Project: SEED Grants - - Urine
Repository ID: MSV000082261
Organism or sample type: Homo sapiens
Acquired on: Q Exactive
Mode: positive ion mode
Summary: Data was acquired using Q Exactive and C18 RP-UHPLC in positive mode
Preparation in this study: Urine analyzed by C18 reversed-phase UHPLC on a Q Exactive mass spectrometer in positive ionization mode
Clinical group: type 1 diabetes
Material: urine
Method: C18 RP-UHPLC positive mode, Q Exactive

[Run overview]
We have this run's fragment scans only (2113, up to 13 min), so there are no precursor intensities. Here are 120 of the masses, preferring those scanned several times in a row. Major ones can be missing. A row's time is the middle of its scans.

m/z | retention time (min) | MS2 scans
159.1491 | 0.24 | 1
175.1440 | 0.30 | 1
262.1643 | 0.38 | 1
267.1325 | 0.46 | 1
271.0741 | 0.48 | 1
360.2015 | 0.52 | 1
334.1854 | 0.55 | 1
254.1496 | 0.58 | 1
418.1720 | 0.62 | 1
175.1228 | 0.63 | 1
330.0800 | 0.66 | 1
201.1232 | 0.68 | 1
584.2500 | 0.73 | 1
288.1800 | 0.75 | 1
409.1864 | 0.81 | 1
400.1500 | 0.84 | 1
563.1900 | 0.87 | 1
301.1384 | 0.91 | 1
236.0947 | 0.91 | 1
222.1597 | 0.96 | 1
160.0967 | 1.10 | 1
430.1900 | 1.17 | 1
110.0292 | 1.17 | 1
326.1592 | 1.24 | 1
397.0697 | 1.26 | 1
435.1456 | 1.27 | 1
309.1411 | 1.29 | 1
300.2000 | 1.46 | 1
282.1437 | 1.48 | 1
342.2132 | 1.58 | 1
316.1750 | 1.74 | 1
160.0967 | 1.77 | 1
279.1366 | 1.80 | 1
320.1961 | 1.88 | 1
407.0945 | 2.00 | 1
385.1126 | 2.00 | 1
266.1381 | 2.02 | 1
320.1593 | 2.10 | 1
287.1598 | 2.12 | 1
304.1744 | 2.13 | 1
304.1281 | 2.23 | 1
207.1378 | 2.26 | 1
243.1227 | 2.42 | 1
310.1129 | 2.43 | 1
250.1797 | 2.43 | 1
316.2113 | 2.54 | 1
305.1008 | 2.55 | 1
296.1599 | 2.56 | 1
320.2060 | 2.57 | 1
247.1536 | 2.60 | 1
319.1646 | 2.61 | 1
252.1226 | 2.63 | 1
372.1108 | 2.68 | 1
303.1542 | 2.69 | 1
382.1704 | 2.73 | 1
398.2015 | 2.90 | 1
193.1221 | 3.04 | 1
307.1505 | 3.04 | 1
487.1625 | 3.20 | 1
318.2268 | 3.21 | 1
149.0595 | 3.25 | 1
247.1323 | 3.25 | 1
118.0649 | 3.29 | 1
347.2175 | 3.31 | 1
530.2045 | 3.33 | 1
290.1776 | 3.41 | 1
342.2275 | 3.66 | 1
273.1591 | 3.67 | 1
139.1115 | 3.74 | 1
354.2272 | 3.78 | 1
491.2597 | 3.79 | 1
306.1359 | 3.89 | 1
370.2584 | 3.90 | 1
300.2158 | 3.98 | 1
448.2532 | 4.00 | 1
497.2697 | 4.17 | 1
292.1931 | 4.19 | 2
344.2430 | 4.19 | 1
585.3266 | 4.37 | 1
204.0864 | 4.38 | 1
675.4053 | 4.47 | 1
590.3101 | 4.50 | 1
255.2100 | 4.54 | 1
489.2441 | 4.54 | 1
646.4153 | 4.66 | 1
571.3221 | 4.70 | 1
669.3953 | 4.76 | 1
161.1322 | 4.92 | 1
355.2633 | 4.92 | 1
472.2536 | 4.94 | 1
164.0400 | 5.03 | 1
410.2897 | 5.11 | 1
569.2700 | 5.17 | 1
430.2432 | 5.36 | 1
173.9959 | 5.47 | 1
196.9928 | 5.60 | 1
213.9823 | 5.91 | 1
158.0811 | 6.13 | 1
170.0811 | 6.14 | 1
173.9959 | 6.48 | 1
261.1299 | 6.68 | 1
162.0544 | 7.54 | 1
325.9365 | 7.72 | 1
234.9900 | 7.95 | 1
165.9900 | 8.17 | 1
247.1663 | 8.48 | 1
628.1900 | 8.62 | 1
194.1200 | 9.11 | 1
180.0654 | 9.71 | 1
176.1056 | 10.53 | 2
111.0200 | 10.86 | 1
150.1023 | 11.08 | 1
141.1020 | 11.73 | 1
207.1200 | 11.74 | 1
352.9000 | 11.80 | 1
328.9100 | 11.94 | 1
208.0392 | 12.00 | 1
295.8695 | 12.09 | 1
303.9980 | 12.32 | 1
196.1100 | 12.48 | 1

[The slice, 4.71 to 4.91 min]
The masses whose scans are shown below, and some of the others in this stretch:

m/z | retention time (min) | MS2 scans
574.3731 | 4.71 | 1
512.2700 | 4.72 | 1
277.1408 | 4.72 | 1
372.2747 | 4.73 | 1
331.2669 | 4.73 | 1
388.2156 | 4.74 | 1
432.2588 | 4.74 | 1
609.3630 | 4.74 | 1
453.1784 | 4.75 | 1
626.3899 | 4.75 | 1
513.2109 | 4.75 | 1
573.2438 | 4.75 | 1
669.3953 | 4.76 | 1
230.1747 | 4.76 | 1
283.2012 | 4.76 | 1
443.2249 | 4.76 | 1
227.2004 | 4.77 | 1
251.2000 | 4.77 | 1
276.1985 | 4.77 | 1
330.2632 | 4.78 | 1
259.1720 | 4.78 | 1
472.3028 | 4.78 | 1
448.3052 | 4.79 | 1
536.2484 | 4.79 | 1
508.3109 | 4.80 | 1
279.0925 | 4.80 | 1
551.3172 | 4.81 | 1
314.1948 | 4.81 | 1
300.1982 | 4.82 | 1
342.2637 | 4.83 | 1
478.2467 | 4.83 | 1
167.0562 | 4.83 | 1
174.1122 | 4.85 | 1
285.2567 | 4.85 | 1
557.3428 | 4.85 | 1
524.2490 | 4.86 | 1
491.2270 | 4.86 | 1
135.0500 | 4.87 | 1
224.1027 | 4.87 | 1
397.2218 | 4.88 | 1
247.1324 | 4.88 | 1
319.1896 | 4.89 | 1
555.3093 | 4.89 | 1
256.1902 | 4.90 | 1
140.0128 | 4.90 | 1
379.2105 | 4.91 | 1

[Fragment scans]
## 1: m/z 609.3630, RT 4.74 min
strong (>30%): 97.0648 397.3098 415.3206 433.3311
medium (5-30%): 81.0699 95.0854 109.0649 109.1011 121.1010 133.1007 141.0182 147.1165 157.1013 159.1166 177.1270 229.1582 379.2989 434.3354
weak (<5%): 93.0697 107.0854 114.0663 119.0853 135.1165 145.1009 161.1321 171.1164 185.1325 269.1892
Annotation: C33H53O10+; most likely C33H52O10 as [M+H]+. No structure assigned. Estimated probability 0.89. Class: Steroids and steroid derivatives.
Peaks:
81.0699 C6H9+
93.0697 C7H9+
95.0854 C7H11+
97.0648 C6H9O+
109.0649 C7H9O+
109.1011 C8H13+
119.0853 C9H11+
121.1010 C9H13+
133.1007 C10H13+
135.1165 C10H15+
141.0182 C6H5O4+
145.1009 C11H13+
147.1165 C11H15+
157.1013 C12H13+
159.1166 C12H15+
161.1321 C12H17+
171.1164 C13H15+
177.1270 C12H17O+
229.1582 C16H21O+
269.1892 C19H25O+
379.2989 C27H39O+
397.3098 C27H41O2+
415.3206 C27H43O3+ (loss of C6H10O7)
433.3311 C27H45O4+ (loss of C6H8O6)

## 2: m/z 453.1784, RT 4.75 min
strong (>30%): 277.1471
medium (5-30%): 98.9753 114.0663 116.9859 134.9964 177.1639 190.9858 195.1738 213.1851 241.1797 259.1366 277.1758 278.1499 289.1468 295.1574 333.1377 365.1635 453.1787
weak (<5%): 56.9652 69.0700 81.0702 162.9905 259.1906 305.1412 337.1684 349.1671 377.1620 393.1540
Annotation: Losses from the precursor: C6H8O6 to 277.1471. Fragments with one fitting formula: 114.0663 C4H8N3O+. No confident formula. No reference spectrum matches.

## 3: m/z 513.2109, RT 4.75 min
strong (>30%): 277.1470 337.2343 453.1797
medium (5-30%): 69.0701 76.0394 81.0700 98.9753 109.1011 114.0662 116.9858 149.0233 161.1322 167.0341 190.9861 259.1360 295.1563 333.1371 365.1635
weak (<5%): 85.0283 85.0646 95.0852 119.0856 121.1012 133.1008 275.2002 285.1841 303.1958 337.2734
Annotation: Fragments with one fitting formula: 161.1322 C12H17+, 114.0662 C4H8N3O+, 109.1011 C8H13+, 81.0700 C6H9+, 76.0394 C2H6NO2+, 69.0701 C5H9+. No confident formula. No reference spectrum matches.

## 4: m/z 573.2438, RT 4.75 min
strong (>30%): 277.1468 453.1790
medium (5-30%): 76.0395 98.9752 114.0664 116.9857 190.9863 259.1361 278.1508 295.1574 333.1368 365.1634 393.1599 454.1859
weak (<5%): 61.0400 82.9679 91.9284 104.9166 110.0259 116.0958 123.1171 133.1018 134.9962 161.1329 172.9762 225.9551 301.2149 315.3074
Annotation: Fragments with one fitting formula: 114.0664 C4H8N3O+, 76.0395 C2H6NO2+. No confident formula. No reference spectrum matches.

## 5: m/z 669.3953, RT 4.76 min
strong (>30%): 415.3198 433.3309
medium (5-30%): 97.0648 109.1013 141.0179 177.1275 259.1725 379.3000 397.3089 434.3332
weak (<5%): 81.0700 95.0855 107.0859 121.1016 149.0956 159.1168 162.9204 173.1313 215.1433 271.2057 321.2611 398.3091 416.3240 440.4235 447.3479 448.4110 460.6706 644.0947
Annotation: Fragments with one fitting formula: 109.1013 C8H13+, 97.0648 C6H9O+. Tentative formulas, best first: C34H57N2O11+, score 0.26. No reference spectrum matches.

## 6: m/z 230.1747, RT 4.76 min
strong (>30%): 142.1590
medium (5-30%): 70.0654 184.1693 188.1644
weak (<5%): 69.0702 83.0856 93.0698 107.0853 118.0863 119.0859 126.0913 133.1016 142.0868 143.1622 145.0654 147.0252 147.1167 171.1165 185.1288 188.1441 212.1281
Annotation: Likely 2-acetamidodecanoic acid, CCCCCCCCC(NC(C)=O)C(=O)O (C12H23NO3, [M+H]+). Estimated probability 0.74. Class: Carboxylic acids and derivatives.
Peaks:
70.0654 C4H8N+ (loss of C8H16O3)
142.1590 C9H20N+ (loss of C3H4O3)
184.1693 C11H22NO+ (loss of CH2O2)
188.1644 C10H22NO2+ (loss of C2H2O)
Possible structures for C12H23NO3 [M+H]+ (probability):
74% 2-acetamidodecanoic acid, CCCCCCCCC(NC(C)=O)C(=O)O
26% something else

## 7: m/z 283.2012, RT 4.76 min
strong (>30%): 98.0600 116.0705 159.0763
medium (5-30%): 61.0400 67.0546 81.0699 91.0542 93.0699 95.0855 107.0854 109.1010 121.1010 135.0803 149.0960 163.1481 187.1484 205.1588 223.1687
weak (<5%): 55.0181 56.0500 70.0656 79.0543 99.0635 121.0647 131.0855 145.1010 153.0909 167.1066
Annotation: C15H27N2O3+; most likely C15H26N2O3 as [M+H]+. No structure assigned. A better scan would help confirm this. Estimated probability 0.86.
Peaks:
67.0546 C5H7+
79.0543 C6H7+
81.0699 C6H9+
91.0542 C7H7+ (loss of C8H20N2O3)
93.0699 C7H9+ (loss of C8H18N2O3)
95.0855 C7H11+ (loss of C8H16N2O3)
98.0600 C5H8NO+ (loss of C10H19NO2)
107.0854 C8H11+ (loss of C7H16N2O3)
109.1010 C8H13+ (loss of C7H14N2O3)
116.0705 C5H10NO2+ (loss of C10H17NO)
121.1010 C9H13+ (loss of C6H14N2O3)
131.0855 C10H11+
135.0803 C9H11O+ (loss of C6H16N2O2)
149.0960 C10H13O+ (loss of C5H14N2O2)
153.0909 C9H13O2+ (loss of C6H14N2O)
159.0763 C6H11N2O3+ (loss of C9H16)
163.1481 C12H19+ (loss of C3H8N2O3)
167.1066 C10H15O2+ (loss of C5H12N2O)
187.1484 C14H19+
205.1588 C14H21O+ (loss of CH6N2O2)
223.1687 C14H23O2+ (loss of CH4N2O)

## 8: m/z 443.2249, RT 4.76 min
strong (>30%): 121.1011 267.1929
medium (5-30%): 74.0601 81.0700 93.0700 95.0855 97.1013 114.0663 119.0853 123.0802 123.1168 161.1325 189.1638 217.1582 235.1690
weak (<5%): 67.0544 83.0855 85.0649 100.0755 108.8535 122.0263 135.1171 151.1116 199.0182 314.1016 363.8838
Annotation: C20H36NaO9+; most likely C20H36O9 as [M+Na]+. No structure assigned. Estimated probability 0.90. Class: Fatty Acyls. This ion alone may not settle the call.
Peaks:
81.0700 C6H9+
93.0700 C7H9+
95.0855 C7H11+
97.1013 C7H13+
119.0853 C9H11+
121.1011 C9H13+
123.0802 C8H11O+
123.1168 C9H15+
135.1171 C10H15+
151.1116 C10H15O+
161.1325 C12H17+
189.1638 C14H21+
217.1582 C15H21O+
235.1690 C15H23O2+
267.1929 C14H28NaO3+ (loss of C6H8O6)

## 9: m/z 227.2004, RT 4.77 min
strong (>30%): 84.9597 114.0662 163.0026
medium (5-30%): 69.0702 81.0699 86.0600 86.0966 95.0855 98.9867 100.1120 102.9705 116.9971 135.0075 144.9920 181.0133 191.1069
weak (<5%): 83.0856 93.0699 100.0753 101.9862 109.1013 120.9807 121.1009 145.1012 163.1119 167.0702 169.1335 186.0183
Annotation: The ion is C14H27O2+. A better scan would help confirm this. Some main peaks are unassigned, so the spectrum may be mixed.

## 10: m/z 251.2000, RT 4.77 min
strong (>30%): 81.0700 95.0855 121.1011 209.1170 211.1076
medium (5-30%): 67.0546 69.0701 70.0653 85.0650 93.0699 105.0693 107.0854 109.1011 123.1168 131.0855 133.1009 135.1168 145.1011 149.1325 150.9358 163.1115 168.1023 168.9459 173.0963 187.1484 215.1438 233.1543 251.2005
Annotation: The ion is C16H27O2+. Estimated probability 1.00.
Peaks:
67.0546 C5H7+ (loss of C11H20O2)
69.0701 C5H9+ (loss of C11H18O2)
81.0700 C6H9+ (loss of C10H18O2)
85.0650 C5H9O+ (loss of C11H18O)
93.0699 C7H9+ (loss of C9H18O2)
95.0855 C7H11+ (loss of C9H16O2)
105.0693 C8H9+ (loss of C8H18O2)
107.0854 C8H11+ (loss of C8H16O2)
109.1011 C8H13+ (loss of C8H14O2)
121.1011 C9H13+ (loss of C7H14O2)
123.1168 C9H15+ (loss of C7H12O2)
131.0855 C10H11+
133.1009 C10H13+ (loss of C6H14O2)
135.1168 C10H15+ (loss of C6H12O2)
149.1325 C11H17+ (loss of C5H10O2)
163.1115 C11H15O+ (loss of C5H12O)
187.1484 C14H19+
251.2005 C16H27O2+ precursor

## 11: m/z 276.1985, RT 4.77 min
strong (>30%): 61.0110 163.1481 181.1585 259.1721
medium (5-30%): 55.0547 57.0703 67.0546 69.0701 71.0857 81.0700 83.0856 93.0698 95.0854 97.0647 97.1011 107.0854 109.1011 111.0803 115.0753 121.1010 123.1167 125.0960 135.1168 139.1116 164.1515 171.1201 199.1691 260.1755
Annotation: Losses from the precursor: NH3 to 259.1721. Tentative formulas, best first: C14H30NO2S+, score 0.82. Top candidate: [M+H]+ of C14H29NO2S. Assuming C14H30NO2S+: assigned ions: 259.1721 C14H27O2S+, 199.1691 C12H23O2+, 181.1585 C12H21O+, 171.1201 C10H19S+, 163.1481 C12H19+, 139.1116 C9H15O+, 135.1168 C10H15+, 125.0960 C8H13O+, 123.1167 C9H15+, 121.1010 C9H13+, 115.0753 C6H11O2+, 111.0803 C7H11O+, 109.1011 C8H13+, 107.0854 C8H11+, 97.1011 C7H13+, 97.0647 C6H9O+, 95.0854 C7H11+, 93.0698 C7H9+, 83.0856 C6H11+, 81.0700 C6H9+, 71.0857 C5H11+, 69.0701 C5H9+, 67.0546 C5H7+, 61.0110 C2H5S+, 57.0703 C4H9+, 55.0547 C4H7+. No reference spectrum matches.

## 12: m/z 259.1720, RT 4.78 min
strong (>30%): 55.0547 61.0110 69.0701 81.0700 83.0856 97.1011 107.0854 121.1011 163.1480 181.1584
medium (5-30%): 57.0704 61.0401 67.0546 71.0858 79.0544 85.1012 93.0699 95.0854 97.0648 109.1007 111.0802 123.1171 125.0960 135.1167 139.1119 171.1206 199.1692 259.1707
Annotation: Tentative formulas, best first: C14H27O2S+, score 0.62. Assuming C14H27O2S+: assigned ions: 199.1692 C12H23O2+, 181.1584 C12H21O+, 171.1206 C10H19S+, 163.1480 C12H19+, 139.1119 C9H15O+, 135.1167 C10H15+, 125.0960 C8H13O+, 123.1171 C9H15+, 121.1011 C9H13+, 111.0802 C7H11O+, 109.1007 C8H13+, 107.0854 C8H11+, 97.1011 C7H13+, 97.0648 C6H9O+, 95.0854 C7H11+, 93.0699 C7H9+, 85.1012 C6H13+, 83.0856 C6H11+, 81.0700 C6H9+, 79.0544 C6H7+, 71.0858 C5H11+, 69.0701 C5H9+, 67.0546 C5H7+, 61.0110 C2H5S+, 57.0704 C4H9+, 55.0547 C4H7+. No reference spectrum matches.

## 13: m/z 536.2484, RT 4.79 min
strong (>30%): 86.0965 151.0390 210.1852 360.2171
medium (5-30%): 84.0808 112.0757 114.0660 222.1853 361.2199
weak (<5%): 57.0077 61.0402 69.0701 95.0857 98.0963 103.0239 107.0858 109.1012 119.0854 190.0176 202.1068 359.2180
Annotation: C27H38NO10+; most likely C27H37NO10 as [M+H]+. No structure assigned. Estimated probability 0.86.
Peaks:
84.0808 C5H10N+
86.0965 C5H12N+
112.0757 C6H10NO+
151.0390 C8H7O3+
210.1852 C13H24NO+
222.1853 C14H24NO+
360.2171 C21H30NO4+ (loss of C6H8O6)

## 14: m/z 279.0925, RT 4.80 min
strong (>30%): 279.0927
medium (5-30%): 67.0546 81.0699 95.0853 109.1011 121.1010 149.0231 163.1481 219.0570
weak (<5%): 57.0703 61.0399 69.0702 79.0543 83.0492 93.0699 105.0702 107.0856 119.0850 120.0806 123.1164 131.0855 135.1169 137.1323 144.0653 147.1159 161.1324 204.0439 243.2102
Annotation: The ion is C18H16OP+.

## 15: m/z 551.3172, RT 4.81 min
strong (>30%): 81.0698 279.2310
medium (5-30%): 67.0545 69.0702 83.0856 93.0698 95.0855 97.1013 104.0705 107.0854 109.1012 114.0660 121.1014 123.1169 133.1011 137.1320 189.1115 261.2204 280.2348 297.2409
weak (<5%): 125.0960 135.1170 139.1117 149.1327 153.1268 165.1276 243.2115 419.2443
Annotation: Fragments with one fitting formula: 137.1320 C10H17+, 133.1011 C10H13+, 123.1169 C9H15+, 121.1014 C9H13+, 114.0660 C4H8N3O+, 109.1012 C8H13+, 107.0854 C8H11+, 104.0705 C4H10NO2+, 97.1013 C7H13+, 95.0855 C7H11+, 93.0698 C7H9+, 83.0856 C6H11+, 81.0698 C6H9+, 69.0702 C5H9+, 67.0545 C5H7+. No confident formula. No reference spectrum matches.

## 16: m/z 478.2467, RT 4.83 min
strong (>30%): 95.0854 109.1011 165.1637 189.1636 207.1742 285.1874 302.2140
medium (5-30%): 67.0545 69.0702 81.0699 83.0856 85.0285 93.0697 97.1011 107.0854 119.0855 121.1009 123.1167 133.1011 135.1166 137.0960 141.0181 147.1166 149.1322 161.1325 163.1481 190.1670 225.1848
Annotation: Losses from the precursor: C6H8O6 to 302.2140. Fragments with one fitting formula: 165.1637 C12H21+, 163.1481 C12H19+, 161.1325 C12H17+, 149.1322 C11H17+, 147.1166 C11H15+, 137.0960 C9H13O+, 135.1166 C10H15+, 133.1011 C10H13+, 123.1167 C9H15+, 121.1009 C9H13+, 119.0855 C9H11+, 109.1011 C8H13+, 107.0854 C8H11+, 97.1011 C7H13+, 95.0854 C7H11+, 93.0697 C7H9+, 85.0285 C4H5O2+, 83.0856 C6H11+, 81.0699 C6H9+, 69.0702 C5H9+, 67.0545 C5H7+. Tentative formulas, best first: C22H40NO8S+, score 0.46. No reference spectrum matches.

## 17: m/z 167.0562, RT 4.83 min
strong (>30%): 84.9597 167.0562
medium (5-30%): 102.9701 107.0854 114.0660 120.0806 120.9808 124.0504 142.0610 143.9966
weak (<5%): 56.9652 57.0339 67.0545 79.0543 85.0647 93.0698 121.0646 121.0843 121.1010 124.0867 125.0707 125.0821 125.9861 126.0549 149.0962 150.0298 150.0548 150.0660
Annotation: C6H7N4O2+; most likely C6H6N4O2 as [M+H]+. No structure assigned. Some main peaks are unassigned, so the spectrum may be mixed.

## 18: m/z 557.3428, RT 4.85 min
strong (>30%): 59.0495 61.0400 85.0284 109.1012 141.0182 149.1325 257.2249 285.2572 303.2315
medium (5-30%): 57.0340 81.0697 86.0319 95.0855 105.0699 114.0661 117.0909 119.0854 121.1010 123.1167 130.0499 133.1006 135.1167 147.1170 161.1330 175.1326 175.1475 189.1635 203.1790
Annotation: C28H49N2O9+; most likely C28H45NO9 as [M+NH4]+. No structure assigned. A better scan would help confirm this. Estimated probability 0.71.
Peaks:
57.0340 C3H5O+
59.0495 C3H7O+
81.0697 C6H9+
85.0284 C4H5O2+
95.0855 C7H11+
105.0699 C8H9+
109.1012 C8H13+
117.0909 C6H13O2+
119.0854 C9H11+
121.1010 C9H13+
123.1167 C9H15+
130.0499 C5H8NO3+
133.1006 C10H13+
135.1167 C10H15+
141.0182 C6H5O4+
147.1170 C11H15+
149.1325 C11H17+
161.1330 C12H17+
175.1326 C9H19O3+
175.1475 C13H19+
189.1635 C14H21+
203.1790 C15H23+
285.2572 C21H33+
303.2315 C20H31O2+

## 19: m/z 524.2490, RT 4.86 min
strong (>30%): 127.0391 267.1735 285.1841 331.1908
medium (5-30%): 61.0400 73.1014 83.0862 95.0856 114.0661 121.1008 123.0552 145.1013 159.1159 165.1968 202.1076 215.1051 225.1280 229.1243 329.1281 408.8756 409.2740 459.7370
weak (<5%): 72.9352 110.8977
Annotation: C26H38NO10+; most likely C26H34O10 as [M+NH4]+. No structure assigned. Estimated probability 0.84.
Peaks:
73.1014 C5H13+
83.0862 C6H11+
95.0856 C7H11+
121.1008 C9H13+
127.0391 C6H7O3+
145.1013 C11H13+
159.1159 C12H15+
202.1076 C9H16NO4+
225.1280 C16H17O+
267.1735 C19H23O+
285.1841 C19H25O2+
331.1908 C20H27O4+ (loss of C6H11NO6)

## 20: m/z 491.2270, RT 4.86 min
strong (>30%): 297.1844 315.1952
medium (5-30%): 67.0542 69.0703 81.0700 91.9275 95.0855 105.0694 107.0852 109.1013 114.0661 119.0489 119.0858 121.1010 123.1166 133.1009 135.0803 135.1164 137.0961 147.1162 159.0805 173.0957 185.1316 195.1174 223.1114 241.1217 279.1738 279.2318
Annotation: C26H35O9+; most likely C26H34O9 as [M+H]+. No structure assigned. Estimated probability 0.79.
Peaks:
67.0542 C5H7+
69.0703 C5H9+
81.0700 C6H9+
95.0855 C7H11+
105.0694 C8H9+
107.0852 C8H11+
109.1013 C8H13+
119.0489 C8H7O+
119.0858 C9H11+
121.1010 C9H13+
123.1166 C9H15+
133.1009 C10H13+
135.0803 C9H11O+
135.1164 C10H15+
137.0961 C9H13O+
147.1162 C11H15+
159.0805 C11H11O+
173.0957 C12H13O+
185.1316 C14H17+
195.1174 C15H15+
223.1114 C16H15O+
241.1217 C16H17O2+
279.1738 C20H23O+
279.2318 C18H31O2+
297.1844 C20H25O2+ (loss of C6H10O7)
315.1952 C20H27O3+ (loss of C6H8O6)
Possible structures for C26H34O9 [M+H]+ (probability):
33% 4-Ketoretinoic acid glucuronide, CC(C=CC1=C(C)C(=O)CCC1(C)C)=CC=CC(C)=CC(=O)OC1OC(C(=O)O)C(O)C(O)C1O
11% 4-Oxo-9-cis-retinoyl-beta-glucuronide, CC(C=CC1=C(C)CCC(=O)C1(C)C)=CC=CC(C)=CC(=O)OC1OC(C(=O)O)C(O)C(O)C1O
56% something else

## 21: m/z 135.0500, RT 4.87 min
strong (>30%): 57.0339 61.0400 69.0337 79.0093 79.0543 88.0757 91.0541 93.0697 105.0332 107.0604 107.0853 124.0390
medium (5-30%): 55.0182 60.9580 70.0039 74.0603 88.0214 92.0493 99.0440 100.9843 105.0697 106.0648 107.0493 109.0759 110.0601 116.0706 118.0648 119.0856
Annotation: No confident formula. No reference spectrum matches.

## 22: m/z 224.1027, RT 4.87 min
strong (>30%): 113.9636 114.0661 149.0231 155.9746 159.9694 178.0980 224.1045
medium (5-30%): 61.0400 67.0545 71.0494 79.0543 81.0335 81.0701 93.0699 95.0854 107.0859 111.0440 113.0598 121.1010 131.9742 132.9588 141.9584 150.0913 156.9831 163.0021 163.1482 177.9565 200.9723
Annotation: Losses from the precursor: CH2O2 to 178.0980. Tentative formulas, best first: C10H14N3O3+, score 0.74. Top candidate: [M+H]+ of C10H13N3O3. Assuming C10H14N3O3+: fragment formulas: 178.0980 C9H12N3O+, 150.0913 C9H12NO+, 149.0231 C8H5O3+, 121.1010 C9H13+, 114.0661 C4H8N3O+, 113.0598 C6H9O2+, 111.0440 C6H7O2+, 107.0859 C8H11+, 95.0854 C7H11+, 93.0699 C7H9+, 81.0701 C6H9+, 81.0335 C5H5O+, 79.0543 C6H7+, 71.0494 C4H7O+, 67.0545 C5H7+. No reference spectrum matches.

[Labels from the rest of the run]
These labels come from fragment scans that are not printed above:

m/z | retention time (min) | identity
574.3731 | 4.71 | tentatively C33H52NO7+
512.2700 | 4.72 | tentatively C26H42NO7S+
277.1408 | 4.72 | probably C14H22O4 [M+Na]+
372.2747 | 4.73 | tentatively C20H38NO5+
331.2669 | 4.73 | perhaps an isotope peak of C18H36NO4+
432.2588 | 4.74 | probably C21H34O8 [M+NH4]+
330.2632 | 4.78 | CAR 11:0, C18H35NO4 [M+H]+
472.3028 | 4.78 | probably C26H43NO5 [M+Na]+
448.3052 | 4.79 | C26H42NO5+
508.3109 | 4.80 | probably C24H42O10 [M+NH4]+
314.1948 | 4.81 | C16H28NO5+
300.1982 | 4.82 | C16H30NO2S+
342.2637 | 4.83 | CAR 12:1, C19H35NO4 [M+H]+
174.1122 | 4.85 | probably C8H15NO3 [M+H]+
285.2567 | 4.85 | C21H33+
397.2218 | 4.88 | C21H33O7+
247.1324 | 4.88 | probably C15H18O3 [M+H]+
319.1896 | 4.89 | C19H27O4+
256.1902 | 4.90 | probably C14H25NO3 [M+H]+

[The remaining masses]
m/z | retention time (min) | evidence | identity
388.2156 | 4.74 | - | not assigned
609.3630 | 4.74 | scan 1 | probably C33H52O10 [M+H]+
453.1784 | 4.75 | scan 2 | not assigned
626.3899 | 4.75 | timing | probably [M+NH4]+ of the molecule that gives 609.3630 (C33H52O10)
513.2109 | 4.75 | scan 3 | not assigned
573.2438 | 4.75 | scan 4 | not assigned
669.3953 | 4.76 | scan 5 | not assigned
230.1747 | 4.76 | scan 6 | likely 2-acetamidodecanoic acid, C12H23NO3 [M+H]+
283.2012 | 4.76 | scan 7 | probably C15H26N2O3 [M+H]+
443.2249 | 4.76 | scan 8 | probably C20H36O9 [M+Na]+
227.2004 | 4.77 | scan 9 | probably C14H27O2+ (the spectrum may be mixed)
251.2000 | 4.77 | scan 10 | C16H27O2+
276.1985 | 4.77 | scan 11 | not assigned
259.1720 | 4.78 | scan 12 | not assigned
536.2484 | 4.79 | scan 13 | probably C27H37NO10 [M+H]+
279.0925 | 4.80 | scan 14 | probably C18H16OP+
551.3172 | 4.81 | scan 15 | not assigned
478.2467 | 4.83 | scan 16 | not assigned
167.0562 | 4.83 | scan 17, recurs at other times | probably C6H6N4O2 [M+H]+ (the spectrum may be mixed) (perhaps background, or a peak's tail)
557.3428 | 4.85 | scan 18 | probably C28H45NO9 [M+NH4]+
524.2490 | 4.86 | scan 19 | probably C26H34O10 [M+NH4]+
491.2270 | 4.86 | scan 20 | probably C26H34O9 [M+H]+
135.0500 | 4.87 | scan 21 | not assigned
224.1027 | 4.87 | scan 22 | not assigned
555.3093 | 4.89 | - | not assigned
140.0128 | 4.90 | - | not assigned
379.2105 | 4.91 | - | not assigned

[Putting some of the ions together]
- At 4.74 min, 2 masses probably come from one molecule, C33H52O10: 609.3630 [M+H]+ and 626.3899 [M+NH4]+.